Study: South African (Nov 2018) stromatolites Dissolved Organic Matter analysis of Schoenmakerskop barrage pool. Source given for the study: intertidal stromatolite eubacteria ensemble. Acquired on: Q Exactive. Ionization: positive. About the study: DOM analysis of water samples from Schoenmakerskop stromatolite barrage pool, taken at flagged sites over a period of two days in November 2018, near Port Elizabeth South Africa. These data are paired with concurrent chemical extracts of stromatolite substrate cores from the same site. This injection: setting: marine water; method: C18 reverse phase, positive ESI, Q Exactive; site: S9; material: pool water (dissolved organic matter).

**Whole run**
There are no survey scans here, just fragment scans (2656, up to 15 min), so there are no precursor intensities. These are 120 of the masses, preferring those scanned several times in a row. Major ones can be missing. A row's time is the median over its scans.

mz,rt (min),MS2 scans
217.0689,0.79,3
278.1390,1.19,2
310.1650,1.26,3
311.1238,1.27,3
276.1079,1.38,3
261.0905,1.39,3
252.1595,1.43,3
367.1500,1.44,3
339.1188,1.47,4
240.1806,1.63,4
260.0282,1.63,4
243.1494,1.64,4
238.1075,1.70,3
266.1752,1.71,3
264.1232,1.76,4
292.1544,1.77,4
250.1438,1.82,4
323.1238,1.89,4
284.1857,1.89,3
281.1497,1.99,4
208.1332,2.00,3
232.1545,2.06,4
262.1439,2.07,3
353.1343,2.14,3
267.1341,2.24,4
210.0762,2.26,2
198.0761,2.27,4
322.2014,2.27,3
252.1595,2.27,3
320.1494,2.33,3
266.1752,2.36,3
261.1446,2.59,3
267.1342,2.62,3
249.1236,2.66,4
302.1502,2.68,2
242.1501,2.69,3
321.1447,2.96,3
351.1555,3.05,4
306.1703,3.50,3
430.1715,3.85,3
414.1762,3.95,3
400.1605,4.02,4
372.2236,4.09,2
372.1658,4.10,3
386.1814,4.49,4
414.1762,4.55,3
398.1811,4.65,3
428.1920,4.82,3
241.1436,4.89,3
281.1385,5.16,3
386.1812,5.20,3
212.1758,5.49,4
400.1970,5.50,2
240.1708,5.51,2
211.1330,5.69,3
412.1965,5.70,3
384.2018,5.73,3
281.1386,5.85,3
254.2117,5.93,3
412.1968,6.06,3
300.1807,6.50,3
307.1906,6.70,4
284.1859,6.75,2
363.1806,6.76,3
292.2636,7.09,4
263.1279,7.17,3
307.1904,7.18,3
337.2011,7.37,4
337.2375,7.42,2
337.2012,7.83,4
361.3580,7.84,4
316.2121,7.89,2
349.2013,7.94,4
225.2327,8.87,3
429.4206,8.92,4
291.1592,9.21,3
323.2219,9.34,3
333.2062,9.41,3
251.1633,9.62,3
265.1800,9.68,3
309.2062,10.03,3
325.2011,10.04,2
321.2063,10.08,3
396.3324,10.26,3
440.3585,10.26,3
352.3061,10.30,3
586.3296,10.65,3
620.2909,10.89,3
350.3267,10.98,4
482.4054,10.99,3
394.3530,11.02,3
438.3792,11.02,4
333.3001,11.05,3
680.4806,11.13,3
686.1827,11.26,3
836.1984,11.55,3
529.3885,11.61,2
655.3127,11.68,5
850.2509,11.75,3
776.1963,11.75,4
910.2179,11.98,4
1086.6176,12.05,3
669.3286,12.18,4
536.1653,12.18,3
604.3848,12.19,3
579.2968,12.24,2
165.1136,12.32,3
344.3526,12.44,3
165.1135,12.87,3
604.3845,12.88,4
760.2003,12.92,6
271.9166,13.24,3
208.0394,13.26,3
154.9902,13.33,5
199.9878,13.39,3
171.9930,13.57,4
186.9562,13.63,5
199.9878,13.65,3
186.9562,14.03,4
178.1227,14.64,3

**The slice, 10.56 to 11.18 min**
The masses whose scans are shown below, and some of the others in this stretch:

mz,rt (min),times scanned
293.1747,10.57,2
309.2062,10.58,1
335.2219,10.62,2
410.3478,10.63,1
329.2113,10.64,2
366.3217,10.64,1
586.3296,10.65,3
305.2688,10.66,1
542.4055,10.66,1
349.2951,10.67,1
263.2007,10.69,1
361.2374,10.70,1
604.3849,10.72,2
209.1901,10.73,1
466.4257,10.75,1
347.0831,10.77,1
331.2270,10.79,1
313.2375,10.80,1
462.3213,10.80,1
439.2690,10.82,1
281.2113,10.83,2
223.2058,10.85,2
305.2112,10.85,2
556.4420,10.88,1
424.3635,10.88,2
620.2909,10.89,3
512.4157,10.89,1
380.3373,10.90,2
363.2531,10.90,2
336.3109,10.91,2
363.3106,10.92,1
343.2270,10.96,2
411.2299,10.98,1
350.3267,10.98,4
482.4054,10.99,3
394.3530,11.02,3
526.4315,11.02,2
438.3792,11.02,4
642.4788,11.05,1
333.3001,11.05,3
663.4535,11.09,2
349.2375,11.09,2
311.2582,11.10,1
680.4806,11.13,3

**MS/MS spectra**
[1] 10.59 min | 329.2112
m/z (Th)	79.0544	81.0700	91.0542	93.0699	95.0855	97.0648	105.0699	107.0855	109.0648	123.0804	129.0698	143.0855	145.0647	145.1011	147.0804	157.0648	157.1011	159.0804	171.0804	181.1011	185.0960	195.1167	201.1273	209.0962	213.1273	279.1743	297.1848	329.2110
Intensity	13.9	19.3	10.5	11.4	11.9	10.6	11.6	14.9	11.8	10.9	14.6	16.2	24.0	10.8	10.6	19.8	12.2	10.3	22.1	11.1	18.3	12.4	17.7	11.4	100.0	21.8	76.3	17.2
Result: Composition C21H29O3+; not identified further. (p = 1.00).
Peaks:
329.2110 C21H29O3+ (precursor)
297.1848 C20H25O2+ (CH4O lost)
279.1743 C20H23O+
213.1273 C15H17O+ (C6H12O2 lost)
201.1273 C14H17O+ (C7H12O2 lost)
195.1167 C15H15+ (C6H14O3 lost)
185.0960 C13H13O+ (C8H16O2 lost)
181.1011 C14H13+ (C7H16O3 lost)
171.0804 C12H11O+ (C9H18O2 lost)
159.0804 C11H11O+ (C10H18O2 lost)
157.1011 C12H13+ (C9H16O3 lost)
157.0648 C11H9O+ (C10H20O2 lost)
147.0804 C10H11O+ (C11H18O2 lost)
145.1011 C11H13+ (C10H16O3 lost)
145.0647 C10H9O+ (C11H20O2 lost)
143.0855 C11H11+ (C10H18O3 lost)
129.0698 C10H9+
123.0804 C8H11O+
109.0648 C7H9O+
107.0855 C8H11+
105.0699 C8H9+
97.0648 C6H9O+
95.0855 C7H11+
93.0699 C7H9+
91.0542 C7H7+
81.0700 C6H9+
79.0544 C6H7+

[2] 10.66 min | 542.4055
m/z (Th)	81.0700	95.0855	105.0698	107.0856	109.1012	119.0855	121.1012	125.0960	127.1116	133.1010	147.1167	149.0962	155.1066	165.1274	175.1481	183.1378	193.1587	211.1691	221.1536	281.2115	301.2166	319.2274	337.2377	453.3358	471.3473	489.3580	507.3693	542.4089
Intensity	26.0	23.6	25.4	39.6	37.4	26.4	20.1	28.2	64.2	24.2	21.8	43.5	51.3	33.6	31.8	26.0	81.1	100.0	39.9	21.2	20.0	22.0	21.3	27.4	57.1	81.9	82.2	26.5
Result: Ion C30H56NO7+, likely [M+NH4]+ of C30H52O7; structure open. (p = 0.97). Likely class: Prenol lipids.
Peaks:
542.4089 C30H56NO7+ (precursor)
507.3693 C30H51O6+ (H2O + NH3 lost)
489.3580 C30H49O5+ (2 H2O + NH3 lost)
471.3473 C30H47O4+
453.3358 C30H45O3+
337.2377 C20H33O4+
281.2115 C17H29O3+
221.1536 C14H21O2+
211.1691 C13H23O2+
193.1587 C13H21O+
183.1378 C11H19O2+
175.1481 C13H19+
165.1274 C11H17O+
155.1066 C9H15O2+
149.0962 C10H13O+
147.1167 C11H15+
133.1010 C10H13+
127.1116 C8H15O+
125.0960 C8H13O+
121.1012 C9H13+
119.0855 C9H11+
109.1012 C8H13+
107.0856 C8H11+
105.0698 C8H9+
95.0855 C7H11+
81.0700 C6H9+

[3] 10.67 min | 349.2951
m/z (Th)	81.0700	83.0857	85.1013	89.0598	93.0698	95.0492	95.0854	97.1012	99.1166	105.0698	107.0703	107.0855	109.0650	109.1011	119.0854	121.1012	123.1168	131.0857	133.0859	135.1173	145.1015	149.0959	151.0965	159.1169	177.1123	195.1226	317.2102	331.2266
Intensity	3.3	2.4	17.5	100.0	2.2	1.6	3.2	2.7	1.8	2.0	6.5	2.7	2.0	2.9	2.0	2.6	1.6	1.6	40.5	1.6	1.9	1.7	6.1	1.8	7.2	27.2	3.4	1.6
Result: Ion C19H41O5+, likely [M+H]+ of C19H40O5; structure open. (p = 0.97). Likely class: Organooxygen compounds.
Peaks:
195.1226 C8H19O5+ (C11H22 lost)
151.0965 C6H15O4+ (C13H26O lost)
107.0703 C4H11O3+
85.1013 C6H13+

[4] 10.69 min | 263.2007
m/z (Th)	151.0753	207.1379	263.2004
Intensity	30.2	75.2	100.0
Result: Composition C17H27O2+; not identified further. (p = 0.98).
Peaks:
263.2004 C17H27O2+ (precursor)
207.1379 C13H19O2+ (C4H8 lost)
151.0753 C9H11O2+ (C8H16 lost)

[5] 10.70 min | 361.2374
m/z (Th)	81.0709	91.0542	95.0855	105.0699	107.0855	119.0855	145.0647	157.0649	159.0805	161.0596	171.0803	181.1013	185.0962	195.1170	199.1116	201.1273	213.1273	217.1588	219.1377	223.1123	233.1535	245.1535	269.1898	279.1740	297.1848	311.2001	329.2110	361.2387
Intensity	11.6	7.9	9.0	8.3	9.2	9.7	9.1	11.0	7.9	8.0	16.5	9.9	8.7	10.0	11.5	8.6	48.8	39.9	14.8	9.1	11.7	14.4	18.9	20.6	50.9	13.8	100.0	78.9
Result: Composition C22H33O4+; not identified further. (p = 1.00).
Peaks:
361.2387 C22H33O4+ (precursor)
329.2110 C21H29O3+ (CH4O lost)
311.2001 C21H27O2+
297.1848 C20H25O2+
279.1740 C20H23O+
269.1898 C19H25O+ (C3H8O3 lost)
245.1535 C16H21O2+ (C6H12O2 lost)
233.1535 C15H21O2+ (C7H12O2 lost)
219.1377 C14H19O2+ (C8H14O2 lost)
217.1588 C15H21O+ (C7H12O3 lost)
213.1273 C15H17O+ (C7H16O3 lost)
201.1273 C14H17O+ (C8H16O3 lost)
199.1116 C14H15O+ (C8H18O3 lost)
195.1170 C15H15+
185.0962 C13H13O+ (C9H20O3 lost)
181.1013 C14H13+
171.0803 C12H11O+ (C10H22O3 lost)
161.0596 C10H9O2+
159.0805 C11H11O+
157.0649 C11H9O+
145.0647 C10H9O+
119.0855 C9H11+
107.0855 C8H11+
105.0699 C8H9+
95.0855 C7H11+
91.0542 C7H7+

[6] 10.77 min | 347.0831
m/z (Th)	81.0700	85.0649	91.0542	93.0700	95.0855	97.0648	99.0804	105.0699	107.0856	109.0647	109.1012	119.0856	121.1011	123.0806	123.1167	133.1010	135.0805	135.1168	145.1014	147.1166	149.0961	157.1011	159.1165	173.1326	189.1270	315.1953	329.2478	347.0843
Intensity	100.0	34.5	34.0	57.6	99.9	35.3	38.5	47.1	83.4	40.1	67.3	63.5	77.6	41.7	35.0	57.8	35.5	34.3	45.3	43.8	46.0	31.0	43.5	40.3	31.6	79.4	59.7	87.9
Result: Low-mass fragments fit 145.1014 C11H13+, 135.1168 C10H15+, 135.0805 C9H11O+, 133.1010 C10H13+, 123.1167 C9H15+, 123.0806 C8H11O+, 121.1011 C9H13+, 119.0856 C9H11+, 109.1012 C8H13+, 109.0647 C7H9O+, 107.0856 C8H11+, 105.0699 C8H9+, 99.0804 C6H11O+, 97.0648 C6H9O+, 95.0855 C7H11+, 93.0700 C7H9+, 91.0542 C7H7+, 85.0649 C5H9O+, 81.0700 C6H9+. Often a marker: 91.0542 (benzyl or tropylium); isomers are possible. Candidate ion formulas, none certain: C22H16ClO2+ 0.16; C14H20ClN2O4S+ 0.13.

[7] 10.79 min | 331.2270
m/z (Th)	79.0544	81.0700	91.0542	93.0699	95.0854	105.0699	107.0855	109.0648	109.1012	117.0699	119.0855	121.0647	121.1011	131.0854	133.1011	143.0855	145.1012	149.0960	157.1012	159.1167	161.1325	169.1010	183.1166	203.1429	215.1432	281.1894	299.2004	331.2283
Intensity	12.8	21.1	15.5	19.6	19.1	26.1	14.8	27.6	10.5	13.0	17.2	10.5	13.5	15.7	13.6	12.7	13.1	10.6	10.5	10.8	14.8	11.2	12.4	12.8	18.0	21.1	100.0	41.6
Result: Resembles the [M+H-H2O]+ spectrum of prostaglandin J2 (CCCCCC(O)C=CC1=C(C=CCCCCC(=O)O)CCC1=O, m/z 317.2111); the precursor differs by +CH2. Ion formula C21H31O3+. Likely change: one more CH2 (methylated form or homolog). The link is tentative.
Peaks:
331.2283 C21H31O3+ (precursor)
299.2004 C20H27O2+ (CH4O lost)
281.1894 C20H25O+
215.1432 C15H19O+ (C6H12O2 lost)
203.1429 C14H19O+ (C7H12O2 lost)
183.1166 C14H15+ (C7H16O3 lost)
169.1010 C13H13+ (C8H18O3 lost)
159.1167 C12H15+ (C9H16O3 lost)
157.1012 C12H13+ (C9H18O3 lost)
149.0960 C10H13O+ (C11H18O2 lost)
145.1012 C11H13+ (C10H18O3 lost)
143.0855 C11H11+ (C10H20O3 lost)
133.1011 C10H13+ (C11H18O3 lost)
131.0854 C10H11+
121.0647 C8H9O+
119.0855 C9H11+
117.0699 C9H9+
109.1012 C8H13+
109.0648 C7H9O+
107.0855 C8H11+
105.0699 C8H9+
95.0854 C7H11+
93.0699 C7H9+
91.0542 C7H7+
81.0700 C6H9+
79.0544 C6H7+

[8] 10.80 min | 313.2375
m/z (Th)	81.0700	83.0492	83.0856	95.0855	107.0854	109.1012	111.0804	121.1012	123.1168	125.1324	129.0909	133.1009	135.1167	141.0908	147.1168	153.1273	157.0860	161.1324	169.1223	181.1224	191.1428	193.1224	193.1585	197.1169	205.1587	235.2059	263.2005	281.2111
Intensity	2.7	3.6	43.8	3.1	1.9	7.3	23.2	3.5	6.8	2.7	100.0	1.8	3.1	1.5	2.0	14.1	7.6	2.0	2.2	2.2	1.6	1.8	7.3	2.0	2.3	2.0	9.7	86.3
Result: Ion C18H33O4+, likely [M+H]+ of C18H32O4; structure open. (p = 0.86).
Peaks:
281.2111 C17H29O3+ (CH4O lost)
263.2005 C17H27O2+
193.1585 C13H21O+ (C5H12O3 lost)
157.0860 C8H13O3+ (C10H20O lost)
153.1273 C10H17O+ (C8H16O3 lost)
129.0909 C7H13O2+ (C11H20O2 lost)
123.1168 C9H15+ (C9H18O4 lost)
111.0804 C7H11O+
109.1012 C8H13+
83.0856 C6H11+

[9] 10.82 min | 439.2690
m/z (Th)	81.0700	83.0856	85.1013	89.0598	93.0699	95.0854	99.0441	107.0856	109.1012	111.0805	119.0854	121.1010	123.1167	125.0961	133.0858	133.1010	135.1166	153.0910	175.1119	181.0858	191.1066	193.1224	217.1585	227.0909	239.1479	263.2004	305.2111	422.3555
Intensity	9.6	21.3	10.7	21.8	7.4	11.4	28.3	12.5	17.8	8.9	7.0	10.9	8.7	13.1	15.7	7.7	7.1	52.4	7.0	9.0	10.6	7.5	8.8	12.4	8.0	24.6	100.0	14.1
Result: Composition C24H39O7+; not identified further. (p = 0.95).
Peaks:
305.2111 C19H29O3+ (C5H10O4 lost)
263.2004 C17H27O2+ (C7H12O5 lost)
239.1479 C10H23O6+
227.0909 C11H15O5+
217.1585 C15H21O+
193.1224 C12H17O2+
191.1066 C12H15O2+
181.0858 C10H13O3+
175.1119 C12H15O+
153.0910 C9H13O2+
135.1166 C10H15+
133.1010 C10H13+
125.0961 C8H13O+
123.1167 C9H15+
121.1010 C9H13+
119.0854 C9H11+
111.0805 C7H11O+
109.1012 C8H13+
107.0856 C8H11+
99.0441 C5H7O2+
95.0854 C7H11+
93.0699 C7H9+
85.1013 C6H13+
83.0856 C6H11+
81.0700 C6H9+

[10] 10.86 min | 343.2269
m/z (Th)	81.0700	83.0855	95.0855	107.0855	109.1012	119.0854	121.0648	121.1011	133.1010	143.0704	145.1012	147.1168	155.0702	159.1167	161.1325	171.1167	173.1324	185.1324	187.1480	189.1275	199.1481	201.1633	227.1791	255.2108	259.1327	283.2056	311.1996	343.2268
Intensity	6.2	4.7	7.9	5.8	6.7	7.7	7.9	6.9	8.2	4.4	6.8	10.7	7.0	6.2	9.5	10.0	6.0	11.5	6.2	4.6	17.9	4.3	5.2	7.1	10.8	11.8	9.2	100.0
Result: Composition C22H31O3+; not identified further. (p = 1.00).
Peaks:
343.2268 C22H31O3+ (precursor)
311.1996 C21H27O2+ (CH4O lost)
283.2056 C20H27O+ (C2H4O2 lost)
259.1327 C16H19O3+ (C6H12 lost)
255.2108 C19H27+ (C3H4O3 lost)
227.1791 C17H23+ (C5H8O3 lost)
201.1633 C15H21+ (C7H10O3 lost)
199.1481 C15H19+ (C7H12O3 lost)
189.1275 C13H17O+ (C9H14O2 lost)
187.1480 C14H19+ (C8H12O3 lost)
185.1324 C14H17+ (C8H14O3 lost)
173.1324 C13H17+ (C9H14O3 lost)
171.1167 C13H15+ (C9H16O3 lost)
161.1325 C12H17+ (C10H14O3 lost)
159.1167 C12H15+ (C10H16O3 lost)
155.0702 C8H11O3+ (C14H20 lost)
147.1168 C11H15+ (C11H16O3 lost)
145.1012 C11H13+ (C11H18O3 lost)
143.0704 C7H11O3+
133.1010 C10H13+
121.1011 C9H13+
121.0648 C8H9O+
119.0854 C9H11+
109.1012 C8H13+
107.0855 C8H11+
95.0855 C7H11+
83.0855 C6H11+
81.0700 C6H9+

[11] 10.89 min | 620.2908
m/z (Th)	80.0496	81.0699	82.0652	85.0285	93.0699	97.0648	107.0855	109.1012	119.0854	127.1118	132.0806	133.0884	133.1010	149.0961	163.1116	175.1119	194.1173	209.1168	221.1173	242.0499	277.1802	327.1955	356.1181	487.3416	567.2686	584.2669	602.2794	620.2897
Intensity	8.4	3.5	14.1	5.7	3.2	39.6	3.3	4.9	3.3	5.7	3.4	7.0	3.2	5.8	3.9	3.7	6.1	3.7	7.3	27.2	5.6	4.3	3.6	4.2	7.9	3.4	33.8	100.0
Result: Precursor ion composition C28H46NO14+; no structure assigned.
Peaks:
620.2897 C28H46NO14+ (precursor)
602.2794 C28H44NO13+ (H2O lost)
567.2686 C28H41NO11+•
356.1181 C12H22NO11+
327.1955 C21H27O3+
277.1802 C17H25O3+
242.0499 C6H12NO9+
221.1173 C13H17O3+
209.1168 C12H17O3+
194.1173 C11H16NO2+
175.1119 C12H15O+
163.1116 C11H15O+
149.0961 C10H13O+
133.1010 C10H13+
133.0884 C9H11N+•
132.0806 C9H10N+
127.1118 C8H15O+
119.0854 C9H11+
109.1012 C8H13+
107.0855 C8H11+
97.0648 C6H9O+
93.0699 C7H9+
85.0285 C4H5O2+
82.0652 C5H8N+
81.0699 C6H9+
80.0496 C5H6N+

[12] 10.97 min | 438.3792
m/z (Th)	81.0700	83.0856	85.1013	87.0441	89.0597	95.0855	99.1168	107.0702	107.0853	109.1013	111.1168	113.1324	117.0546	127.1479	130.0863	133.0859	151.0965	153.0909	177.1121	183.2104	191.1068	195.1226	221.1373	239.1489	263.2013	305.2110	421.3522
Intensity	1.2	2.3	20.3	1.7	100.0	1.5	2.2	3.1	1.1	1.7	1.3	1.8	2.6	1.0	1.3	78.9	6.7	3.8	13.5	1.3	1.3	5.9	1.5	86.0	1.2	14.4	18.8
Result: Ion C23H52NO6+, likely [M+NH4]+ of C23H48O6; structure open. (p = 0.98). Likely class: Organooxygen compounds.
Peaks:
421.3522 C23H49O6+ (NH3 lost)
239.1489 C10H23O6+ (C13H29N lost)
195.1226 C8H19O5+
151.0965 C6H15O4+
85.1013 C6H13+

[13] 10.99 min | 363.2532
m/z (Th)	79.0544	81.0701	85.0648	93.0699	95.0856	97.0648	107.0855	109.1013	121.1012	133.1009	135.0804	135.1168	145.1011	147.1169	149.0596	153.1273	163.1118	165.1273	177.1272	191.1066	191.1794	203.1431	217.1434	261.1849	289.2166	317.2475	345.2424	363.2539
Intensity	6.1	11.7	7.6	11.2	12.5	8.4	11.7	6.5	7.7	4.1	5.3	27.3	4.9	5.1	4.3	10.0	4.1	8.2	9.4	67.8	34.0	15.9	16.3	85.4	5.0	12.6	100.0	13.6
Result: Composition C22H35O4+; not identified further. (p = 1.00).
Peaks:
363.2539 C22H35O4+ (precursor)
345.2424 C22H33O3+ (H2O lost)
317.2475 C21H33O2+ (CH2O2 lost)
289.2166 C19H29O2+ (C3H6O2 lost)
261.1849 C17H25O2+ (C5H10O2 lost)
217.1434 C11H21O4+ (C11H14 lost)
203.1431 C14H19O+ (C8H16O3 lost)
191.1794 C14H23+ (C8H12O4 lost)
191.1066 C12H15O2+ (C10H20O2 lost)
177.1272 C12H17O+ (C10H18O3 lost)
165.1273 C11H17O+ (C11H18O3 lost)
163.1118 C11H15O+
153.1273 C10H17O+
149.0596 C9H9O2+
147.1169 C11H15+
145.1011 C11H13+
135.1168 C10H15+
135.0804 C9H11O+
133.1009 C10H13+
121.1012 C9H13+
109.1013 C8H13+
107.0855 C8H11+
97.0648 C6H9O+
95.0856 C7H11+
93.0699 C7H9+
85.0648 C5H9O+
81.0701 C6H9+
79.0544 C6H7+

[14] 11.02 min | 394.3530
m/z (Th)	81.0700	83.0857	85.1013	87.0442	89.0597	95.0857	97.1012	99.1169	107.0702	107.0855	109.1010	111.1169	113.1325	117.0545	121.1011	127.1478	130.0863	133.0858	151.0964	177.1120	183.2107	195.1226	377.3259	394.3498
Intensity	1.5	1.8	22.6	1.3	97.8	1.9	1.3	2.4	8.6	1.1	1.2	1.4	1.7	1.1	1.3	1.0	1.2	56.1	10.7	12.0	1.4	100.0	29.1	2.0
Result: Ion C21H48NO5+, likely [M+NH4]+ of C21H44O5; structure open. (p = 0.96).
Peaks:
394.3498 C21H48NO5+ (precursor)
377.3259 C21H45O5+ (NH3 lost)
195.1226 C8H19O5+ (C13H29N lost)
151.0964 C6H15O4+
107.0702 C4H11O3+
85.1013 C6H13+
Candidates for C21H44O5 [M+NH4]+, with the chance of each:
2-[2-[2-(2-tridecoxyethoxy)ethoxy]ethoxy]ethanol, CCCCCCCCCCCCCOCCOCCOCCOCCO 0.13
2-[2-[2-(2-tridecan-7-yloxyethoxy)ethoxy]ethoxy]ethanol, CCCCCCC(CCCCCC)OCCOCCOCCOCCO 0.06
CCCCCCCCCCCC(C)OCCOCCOCCOCCO (in silico) 0.04
none of these 0.77

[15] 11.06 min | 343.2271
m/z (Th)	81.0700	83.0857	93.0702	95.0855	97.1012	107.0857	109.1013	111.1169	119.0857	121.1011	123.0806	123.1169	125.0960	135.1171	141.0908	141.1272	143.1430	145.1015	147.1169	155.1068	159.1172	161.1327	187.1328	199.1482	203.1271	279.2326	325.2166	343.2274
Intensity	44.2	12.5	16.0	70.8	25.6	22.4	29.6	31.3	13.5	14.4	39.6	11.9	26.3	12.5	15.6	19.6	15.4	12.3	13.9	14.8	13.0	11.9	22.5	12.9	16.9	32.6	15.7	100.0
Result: Composition C22H31O3+; not identified further. (p = 1.00).
Peaks:
343.2274 C22H31O3+ (precursor)
325.2166 C22H29O2+ (H2O lost)
199.1482 C15H19+ (C7H12O3 lost)
187.1328 C10H19O3+ (C12H12 lost)
161.1327 C12H17+ (C10H14O3 lost)
159.1172 C12H15+ (C10H16O3 lost)
155.1068 C9H15O2+ (C13H16O lost)
147.1169 C11H15+ (C11H16O3 lost)
145.1015 C11H13+ (C11H18O3 lost)
143.1430 C9H19O+
141.1272 C9H17O+
141.0908 C8H13O2+
135.1171 C10H15+
125.0960 C8H13O+
123.1169 C9H15+
123.0806 C8H11O+
121.1011 C9H13+
119.0857 C9H11+
111.1169 C8H15+
109.1013 C8H13+
107.0857 C8H11+
97.1012 C7H13+
95.0855 C7H11+
93.0702 C7H9+
83.0857 C6H11+
81.0700 C6H9+

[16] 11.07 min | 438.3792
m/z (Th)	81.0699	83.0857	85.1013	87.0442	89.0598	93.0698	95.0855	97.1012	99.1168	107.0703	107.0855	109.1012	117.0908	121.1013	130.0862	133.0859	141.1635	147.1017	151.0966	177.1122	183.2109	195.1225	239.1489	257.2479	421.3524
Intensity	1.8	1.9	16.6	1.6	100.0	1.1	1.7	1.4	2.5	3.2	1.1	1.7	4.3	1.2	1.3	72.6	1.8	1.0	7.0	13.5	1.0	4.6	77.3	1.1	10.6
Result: Ion C23H52NO6+, likely [M+NH4]+ of C23H48O6; structure open. (p = 0.98). Likely class: Organooxygen compounds.
Peaks:
421.3524 C23H49O6+ (NH3 lost)
239.1489 C10H23O6+ (C13H29N lost)
195.1225 C8H19O5+
151.0966 C6H15O4+
117.0908 C6H13O2+
85.1013 C6H13+

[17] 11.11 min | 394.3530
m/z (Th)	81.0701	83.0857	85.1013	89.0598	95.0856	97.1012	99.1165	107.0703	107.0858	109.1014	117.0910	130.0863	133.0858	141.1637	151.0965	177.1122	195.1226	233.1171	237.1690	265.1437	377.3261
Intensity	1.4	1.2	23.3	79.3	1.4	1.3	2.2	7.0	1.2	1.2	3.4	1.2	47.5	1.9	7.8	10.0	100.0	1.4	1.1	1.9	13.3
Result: Ion C21H48NO5+, likely [M+NH4]+ of C21H44O5; structure open. (p = 0.96). Likely class: Organooxygen compounds.
Peaks:
377.3261 C21H45O5+ (NH3 lost)
195.1226 C8H19O5+ (C13H29N lost)
151.0965 C6H15O4+
107.0703 C4H11O3+
85.1013 C6H13+
Candidates for C21H44O5 [M+NH4]+, with the chance of each:
2-[2-[2-(2-tridecoxyethoxy)ethoxy]ethoxy]ethanol, CCCCCCCCCCCCCOCCOCCOCCOCCO 0.13
2-[2-[2-(2-tridecan-7-yloxyethoxy)ethoxy]ethoxy]ethanol, CCCCCCC(CCCCCC)OCCOCCOCCOCCO 0.06
CCCCCCCCCCCC(C)OCCOCCOCCOCCO (in silico) 0.04
none of these 0.77

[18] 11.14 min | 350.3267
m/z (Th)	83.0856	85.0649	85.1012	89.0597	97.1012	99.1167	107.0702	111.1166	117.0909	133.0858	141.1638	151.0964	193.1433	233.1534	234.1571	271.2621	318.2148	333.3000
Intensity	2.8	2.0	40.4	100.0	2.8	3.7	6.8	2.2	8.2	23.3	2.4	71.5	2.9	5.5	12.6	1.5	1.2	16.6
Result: Ion C19H44NO4+, likely [M+NH4]+ of C19H40O4; structure open. (p = 0.93).
Peaks:
333.3000 C19H41O4+ (NH3 lost)
151.0964 C6H15O4+ (C13H29N lost)
117.0909 C6H13O2+
107.0702 C4H11O3+
85.1012 C6H13+
Candidates for C19H40O4 [M+NH4]+, with the chance of each:
2-[2-(2-tridecoxyethoxy)ethoxy]ethanol, CCCCCCCCCCCCCOCCOCCOCCO 0.46
2-[2-[2-(11-methyldodecoxy)ethoxy]ethoxy]ethanol, CC(C)CCCCCCCCCCOCCOCCOCCO 0.05
CCCCCCCCCCCCOCCCOCCOCCO (in silico) 0.03
none of these 0.46

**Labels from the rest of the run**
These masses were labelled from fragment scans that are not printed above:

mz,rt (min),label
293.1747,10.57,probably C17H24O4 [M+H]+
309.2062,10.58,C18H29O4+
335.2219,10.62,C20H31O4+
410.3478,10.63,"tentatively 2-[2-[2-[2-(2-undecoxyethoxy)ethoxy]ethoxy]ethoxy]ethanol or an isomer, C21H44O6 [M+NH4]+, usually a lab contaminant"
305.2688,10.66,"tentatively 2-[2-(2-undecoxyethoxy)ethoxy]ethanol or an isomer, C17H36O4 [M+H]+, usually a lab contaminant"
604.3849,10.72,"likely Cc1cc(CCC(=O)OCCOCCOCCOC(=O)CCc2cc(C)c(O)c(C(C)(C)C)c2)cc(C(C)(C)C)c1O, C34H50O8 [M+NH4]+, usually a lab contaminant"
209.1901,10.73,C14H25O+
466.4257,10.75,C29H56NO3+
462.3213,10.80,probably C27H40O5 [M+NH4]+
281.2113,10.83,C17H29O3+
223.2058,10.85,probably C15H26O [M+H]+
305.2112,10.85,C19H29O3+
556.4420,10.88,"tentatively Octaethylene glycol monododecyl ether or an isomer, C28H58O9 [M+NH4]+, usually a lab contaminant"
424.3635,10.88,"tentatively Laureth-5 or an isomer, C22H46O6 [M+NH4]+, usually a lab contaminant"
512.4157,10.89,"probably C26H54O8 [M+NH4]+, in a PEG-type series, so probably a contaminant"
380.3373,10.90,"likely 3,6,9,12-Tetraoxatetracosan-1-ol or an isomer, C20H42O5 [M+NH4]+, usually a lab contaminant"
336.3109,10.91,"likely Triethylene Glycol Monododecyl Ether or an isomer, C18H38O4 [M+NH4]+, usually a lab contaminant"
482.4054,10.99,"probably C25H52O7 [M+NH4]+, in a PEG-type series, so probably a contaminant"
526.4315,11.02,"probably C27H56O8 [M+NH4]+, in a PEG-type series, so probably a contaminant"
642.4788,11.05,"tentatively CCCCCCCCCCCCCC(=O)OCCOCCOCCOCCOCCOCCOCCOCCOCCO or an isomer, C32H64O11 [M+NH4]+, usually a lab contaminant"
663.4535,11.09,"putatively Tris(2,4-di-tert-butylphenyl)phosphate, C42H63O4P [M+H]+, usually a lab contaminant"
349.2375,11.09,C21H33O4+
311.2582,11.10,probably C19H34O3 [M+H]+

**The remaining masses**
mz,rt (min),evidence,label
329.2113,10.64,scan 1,C21H29O3+
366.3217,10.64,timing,probably [M+NH4]+ of the molecule that gives 349.2951 (C19H40O5)
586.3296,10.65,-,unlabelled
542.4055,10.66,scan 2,probably C30H52O7 [M+NH4]+
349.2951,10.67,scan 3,probably C19H40O5 [M+H]+
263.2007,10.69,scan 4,C17H27O2+
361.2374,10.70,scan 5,C22H33O4+
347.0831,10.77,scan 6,unlabelled
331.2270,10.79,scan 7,C21H31O3+
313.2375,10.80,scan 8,probably C18H32O4 [M+H]+
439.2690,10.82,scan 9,C24H39O7+
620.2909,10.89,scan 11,C28H46NO14+
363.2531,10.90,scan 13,C22H35O4+
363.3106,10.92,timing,"probably [M+H]+ of the molecule that gives 380.3373 (likely 3,6,9,12-Tetraoxatetracosan-1-ol or an isomer), usually a lab contaminant"
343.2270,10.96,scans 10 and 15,C22H31O3+
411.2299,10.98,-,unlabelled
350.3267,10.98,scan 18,"probably C19H40O4 [M+NH4]+, in a PEG-type series, so probably a contaminant"
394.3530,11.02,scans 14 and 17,"probably C21H44O5 [M+NH4]+, in a PEG-type series, so probably a contaminant"
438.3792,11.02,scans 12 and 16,"probably C23H48O6 [M+NH4]+, in a PEG-type series, so probably a contaminant"
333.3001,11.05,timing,"probably [M+H]+ of the molecule that gives 350.3267 (C19H40O4), in a PEG-type series, so probably a contaminant"
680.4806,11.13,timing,"probably [M+NH4]+ of the molecule that gives 663.4535 (putatively Tris(2,4-di-tert-butylphenyl)phosphate), usually a lab contaminant"

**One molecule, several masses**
- At 10.67 min, 2 masses probably come from one molecule, C19H40O5: 349.2951 [M+H]+ and 366.3217 [M+NH4]+.
- At 10.90 min, 2 masses probably come from one molecule, likely 3,6,9,12-Tetraoxatetracosan-1-ol or an isomer (C20H42O5), usually a lab contaminant: 380.3373 [M+NH4]+ and 363.3106 [M+H]+.
- At 10.98 min, 2 masses probably come from one molecule, C19H40O4, in a PEG-type series, so probably a contaminant: 350.3267 [M+NH4]+ and 333.3001 [M+H]+.
- At 11.09 min, 2 masses probably come from one molecule, putatively Tris(2,4-di-tert-butylphenyl)phosphate (C42H63O4P), usually a lab contaminant: 663.4535 [M+H]+ and 680.4806 [M+NH4]+.